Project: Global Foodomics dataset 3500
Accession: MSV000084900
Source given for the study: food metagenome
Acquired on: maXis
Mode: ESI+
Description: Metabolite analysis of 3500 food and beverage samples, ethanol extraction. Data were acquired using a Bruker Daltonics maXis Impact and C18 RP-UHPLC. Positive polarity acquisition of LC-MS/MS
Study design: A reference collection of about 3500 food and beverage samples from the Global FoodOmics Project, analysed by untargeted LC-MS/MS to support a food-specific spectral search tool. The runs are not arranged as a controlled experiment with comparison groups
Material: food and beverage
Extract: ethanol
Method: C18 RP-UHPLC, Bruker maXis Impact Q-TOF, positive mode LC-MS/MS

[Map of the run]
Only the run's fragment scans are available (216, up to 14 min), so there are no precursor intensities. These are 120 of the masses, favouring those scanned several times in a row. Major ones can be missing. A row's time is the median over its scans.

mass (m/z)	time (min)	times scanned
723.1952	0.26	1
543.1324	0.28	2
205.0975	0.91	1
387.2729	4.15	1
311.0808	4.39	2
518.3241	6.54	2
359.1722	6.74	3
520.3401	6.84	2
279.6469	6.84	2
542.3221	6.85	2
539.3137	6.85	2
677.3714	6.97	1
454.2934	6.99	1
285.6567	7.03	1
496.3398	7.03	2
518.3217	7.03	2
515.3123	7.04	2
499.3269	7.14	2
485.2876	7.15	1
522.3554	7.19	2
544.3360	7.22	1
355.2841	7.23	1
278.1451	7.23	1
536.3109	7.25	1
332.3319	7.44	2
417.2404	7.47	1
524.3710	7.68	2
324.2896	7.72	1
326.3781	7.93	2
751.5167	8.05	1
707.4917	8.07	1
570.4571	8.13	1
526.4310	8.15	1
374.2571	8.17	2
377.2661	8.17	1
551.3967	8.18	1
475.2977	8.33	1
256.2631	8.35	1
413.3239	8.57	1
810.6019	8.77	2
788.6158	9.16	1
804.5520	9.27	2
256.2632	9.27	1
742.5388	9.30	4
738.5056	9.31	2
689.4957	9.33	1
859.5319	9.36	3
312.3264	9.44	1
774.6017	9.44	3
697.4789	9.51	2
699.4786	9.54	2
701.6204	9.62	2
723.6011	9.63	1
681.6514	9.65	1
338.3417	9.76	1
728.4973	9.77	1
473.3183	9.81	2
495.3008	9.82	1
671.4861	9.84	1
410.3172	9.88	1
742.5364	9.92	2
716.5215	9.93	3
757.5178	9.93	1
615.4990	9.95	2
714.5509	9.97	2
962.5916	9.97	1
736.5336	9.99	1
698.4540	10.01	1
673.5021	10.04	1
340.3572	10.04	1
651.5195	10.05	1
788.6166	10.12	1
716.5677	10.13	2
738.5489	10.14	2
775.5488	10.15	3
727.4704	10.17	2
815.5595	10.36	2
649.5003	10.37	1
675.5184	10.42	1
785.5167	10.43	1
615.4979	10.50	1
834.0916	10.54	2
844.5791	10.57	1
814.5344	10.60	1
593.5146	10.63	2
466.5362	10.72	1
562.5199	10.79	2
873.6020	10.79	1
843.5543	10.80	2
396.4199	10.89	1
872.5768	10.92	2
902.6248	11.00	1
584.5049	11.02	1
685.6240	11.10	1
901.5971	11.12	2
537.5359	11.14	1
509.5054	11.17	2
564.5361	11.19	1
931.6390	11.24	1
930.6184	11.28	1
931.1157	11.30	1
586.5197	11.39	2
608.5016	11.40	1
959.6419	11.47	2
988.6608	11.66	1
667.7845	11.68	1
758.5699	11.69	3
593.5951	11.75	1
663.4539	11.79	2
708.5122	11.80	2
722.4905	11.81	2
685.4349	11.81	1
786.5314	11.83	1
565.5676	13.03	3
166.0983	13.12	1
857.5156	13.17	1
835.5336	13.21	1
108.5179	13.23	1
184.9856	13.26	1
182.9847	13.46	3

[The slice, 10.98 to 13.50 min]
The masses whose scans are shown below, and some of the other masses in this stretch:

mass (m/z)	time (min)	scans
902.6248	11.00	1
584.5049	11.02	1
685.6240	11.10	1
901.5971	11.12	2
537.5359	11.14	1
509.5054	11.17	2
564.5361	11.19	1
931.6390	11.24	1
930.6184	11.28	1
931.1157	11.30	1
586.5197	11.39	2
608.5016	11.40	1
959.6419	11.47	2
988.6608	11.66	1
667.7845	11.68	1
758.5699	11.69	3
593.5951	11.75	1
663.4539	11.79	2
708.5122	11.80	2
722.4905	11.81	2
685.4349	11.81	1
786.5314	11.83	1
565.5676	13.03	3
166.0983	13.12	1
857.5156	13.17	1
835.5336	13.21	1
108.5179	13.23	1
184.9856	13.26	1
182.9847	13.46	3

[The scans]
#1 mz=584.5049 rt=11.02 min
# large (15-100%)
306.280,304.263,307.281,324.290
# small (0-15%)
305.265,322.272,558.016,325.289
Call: C38H66NO3+; most likely C38H65NO3 as [M+H]+. No structure assigned. Confidence 0.84.
Ranked candidates for C38H65NO3 [M+H]+:
- CCC=CCC=CCC=CCCCCCCCC(=O)NCCOC(=O)CCCCCCCC=CCC=CCCCCC (in silico): 11%
- not listed: 89%
Peak assignments:
- 304.263 C20H34NO+
- 306.280 C20H36NO+
- 324.290 C20H38NO2+
- 325.289 C24H37+

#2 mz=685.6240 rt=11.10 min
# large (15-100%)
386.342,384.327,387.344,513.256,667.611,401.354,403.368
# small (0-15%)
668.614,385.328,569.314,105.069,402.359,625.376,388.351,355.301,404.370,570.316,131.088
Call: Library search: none. Candidate ion formulas, none certain: C44H81N2O3+ 0.86. Top candidate: [M+H]+ of C44H80N2O3. If C44H81N2O3+: assigned product ions: 403.368 C26H47N2O+, 401.354 C26H45N2O+, 386.342 C26H44NO+, 384.327 C26H42NO+, 355.301 C25H39O+, 105.069 C8H9+.

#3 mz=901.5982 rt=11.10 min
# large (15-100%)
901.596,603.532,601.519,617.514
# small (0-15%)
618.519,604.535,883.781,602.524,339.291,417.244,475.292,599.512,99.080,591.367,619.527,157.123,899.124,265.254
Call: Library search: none. Formula: undetermined. By mass alone: 157.123 C9H17O2+.

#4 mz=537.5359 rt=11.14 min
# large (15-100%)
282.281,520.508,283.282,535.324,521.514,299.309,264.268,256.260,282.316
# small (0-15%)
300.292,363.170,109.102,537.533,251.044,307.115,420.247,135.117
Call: C34H69N2O2+; most likely C34H68N2O2 as [M+H]+. No structure assigned.

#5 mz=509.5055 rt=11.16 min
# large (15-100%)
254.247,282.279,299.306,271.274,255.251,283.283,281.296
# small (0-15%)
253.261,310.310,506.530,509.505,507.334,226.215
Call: C32H65N2O2+; most likely C32H64N2O2 as [M+H]+. No structure assigned. Confidence 0.95.
Ranked candidates for C32H64N2O2 [M+H]+:
- N-[2-(tetradecanoylamino)ethyl]hexadecanamide, CCCCCCCCCCCCCCCC(=O)NCCNC(=O)CCCCCCCCCCCCC: 50%
- not listed: 50%
Peak assignments:
- 271.274 C16H35N2O+
- 281.296 C18H37N2+
- 282.279 C18H36NO+
- 299.306 C18H39N2O+
- 310.310 C20H40NO+ (C12H25NO lost)
- 509.505 C32H65N2O2+ precursor

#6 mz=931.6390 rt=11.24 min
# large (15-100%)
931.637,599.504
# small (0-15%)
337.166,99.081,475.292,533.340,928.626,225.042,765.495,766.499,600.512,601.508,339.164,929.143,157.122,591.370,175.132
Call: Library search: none. Formula: undetermined. By mass alone: 157.122 C9H17O2+, 99.081 C6H11O+.

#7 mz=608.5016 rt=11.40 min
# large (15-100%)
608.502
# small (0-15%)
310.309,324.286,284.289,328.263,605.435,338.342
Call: The ion is C38H67NNaO3+. This ion alone may not settle the call.

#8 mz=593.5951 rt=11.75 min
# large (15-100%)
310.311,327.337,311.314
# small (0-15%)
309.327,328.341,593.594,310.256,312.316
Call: [M+H]+ of C38H76N2O2; probably CCCCCCCCCCCCCCCCCC(=O)NCCNC(=O)CCCCCCCCCCCCCCCCC or a near isomer. Confidence 0.75.
Peak assignments:
- 309.327 C20H41N2+
- 310.311 C20H40NO+
- 327.337 C20H43N2O+
- 593.594 C38H77N2O2+ precursor

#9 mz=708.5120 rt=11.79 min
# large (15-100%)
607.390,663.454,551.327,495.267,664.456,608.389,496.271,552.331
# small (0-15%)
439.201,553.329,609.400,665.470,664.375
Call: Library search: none. Candidate ion formulas, none certain: C44H71NO4P+ 0.10. Losses from the precursor: C2H7N to 663.454.

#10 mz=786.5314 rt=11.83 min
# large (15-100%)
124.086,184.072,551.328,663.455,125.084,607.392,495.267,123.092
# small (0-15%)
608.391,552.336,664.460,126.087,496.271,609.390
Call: Best ion formula, uncertain: C42H77NO10P+. A better scan would help confirm this. Some main peaks are unassigned, so the spectrum may be mixed.

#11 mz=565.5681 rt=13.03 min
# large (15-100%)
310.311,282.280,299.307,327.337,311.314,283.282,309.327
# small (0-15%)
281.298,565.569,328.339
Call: Tentatively N-[2-(hexadecanoylamino)ethyl]octadecanamide, CCCCCCCCCCCCCCCCCC(=O)NCCNC(=O)CCCCCCCCCCCCCCC or a related isomer (C36H72N2O2, [M+H]+). Confidence 0.56.
Peak assignments:
- 282.280 C18H36NO+
- 299.307 C18H39N2O+
- 309.327 C20H41N2+
- 310.311 C20H40NO+
- 327.337 C20H43N2O+
- 565.569 C36H73N2O2+ precursor

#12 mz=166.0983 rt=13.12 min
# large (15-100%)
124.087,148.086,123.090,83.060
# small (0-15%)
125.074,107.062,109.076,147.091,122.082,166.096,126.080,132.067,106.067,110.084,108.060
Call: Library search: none. Formula: undetermined. Losses from the precursor: C2H2O to 124.087. By mass alone: 124.087 C6H10N3+, 109.076 C6H9N2+, 83.060 C4H7N2+.

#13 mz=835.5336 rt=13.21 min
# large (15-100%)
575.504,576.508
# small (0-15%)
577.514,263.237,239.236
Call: A weak lead: PI 34:2, C43H79O13P, [M+H]+. Confidence 0.64.
Peak assignments:
- 263.237 C18H31O+
- 575.504 C37H67O4+

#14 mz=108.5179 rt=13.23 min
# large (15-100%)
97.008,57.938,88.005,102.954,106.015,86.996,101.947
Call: Reads as inorganic or metal-containing ion. A better scan would help confirm this. Confidence 0.78.

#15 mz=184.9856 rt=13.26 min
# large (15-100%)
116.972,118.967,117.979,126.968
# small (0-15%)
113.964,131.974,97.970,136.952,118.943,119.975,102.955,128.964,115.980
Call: Reads as inorganic or metal-containing ion. Confidence 0.80.

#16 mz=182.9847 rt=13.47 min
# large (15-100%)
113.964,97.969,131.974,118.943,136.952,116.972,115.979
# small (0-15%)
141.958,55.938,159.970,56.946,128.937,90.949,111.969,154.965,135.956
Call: Reads as inorganic or metal-containing ion. Confidence 0.80.

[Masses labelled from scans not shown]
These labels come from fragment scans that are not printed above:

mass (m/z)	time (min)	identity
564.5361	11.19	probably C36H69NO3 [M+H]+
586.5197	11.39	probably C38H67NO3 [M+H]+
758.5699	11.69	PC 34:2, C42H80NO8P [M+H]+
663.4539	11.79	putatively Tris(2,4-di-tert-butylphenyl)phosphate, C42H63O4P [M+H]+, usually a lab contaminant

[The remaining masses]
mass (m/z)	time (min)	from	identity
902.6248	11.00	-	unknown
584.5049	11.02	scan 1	probably C38H65NO3 [M+H]+
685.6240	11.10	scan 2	unknown
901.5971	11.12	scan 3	unknown
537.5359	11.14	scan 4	probably C34H68N2O2 [M+H]+
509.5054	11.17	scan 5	probably C32H64N2O2 [M+H]+
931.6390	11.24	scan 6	unknown
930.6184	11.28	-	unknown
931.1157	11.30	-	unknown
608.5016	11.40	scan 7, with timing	probably [M+Na]+ of the molecule that gives 586.5197 (C38H67NO3)
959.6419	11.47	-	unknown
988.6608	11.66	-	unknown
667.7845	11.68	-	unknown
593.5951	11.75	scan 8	likely CCCCCCCCCCCCCCCCCC(=O)NCCNC(=O)CCCCCCCCCCCCCCCCC or an isomer, C38H76N2O2 [M+H]+, usually a lab contaminant
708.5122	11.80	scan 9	unknown
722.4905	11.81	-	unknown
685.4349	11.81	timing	probably [M+Na]+ of the molecule that gives 663.4539 (putatively Tris(2,4-di-tert-butylphenyl)phosphate), usually a lab contaminant
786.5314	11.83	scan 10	tentatively C42H77NO10P+ (the spectrum may be mixed)
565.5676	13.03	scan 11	tentatively N-[2-(hexadecanoylamino)ethyl]octadecanamide or an isomer, C36H72N2O2 [M+H]+, usually a lab contaminant
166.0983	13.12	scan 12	unknown
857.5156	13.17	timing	probably [M+Na]+ of the molecule that gives 835.5336 (tentatively PI 34:2)
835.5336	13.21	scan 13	tentatively PI 34:2, C43H79O13P [M+H]+
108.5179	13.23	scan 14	probably an inorganic or metal-containing ion
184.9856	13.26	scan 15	probably an inorganic or metal-containing ion
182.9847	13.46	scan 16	probably an inorganic or metal-containing ion

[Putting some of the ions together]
- At 11.39 min, 2 masses probably come from one molecule, C38H67NO3: 586.5197 [M+H]+ and 608.5016 [M+Na]+.
- At 11.79 min, 2 masses probably come from one molecule, putatively Tris(2,4-di-tert-butylphenyl)phosphate (C42H63O4P), usually a lab contaminant: 663.4539 [M+H]+ and 685.4349 [M+Na]+.
- At 13.21 min, 2 masses probably come from one molecule, tentatively PI 34:2 (C43H79O13P): 835.5336 [M+H]+ and 857.5156 [M+Na]+.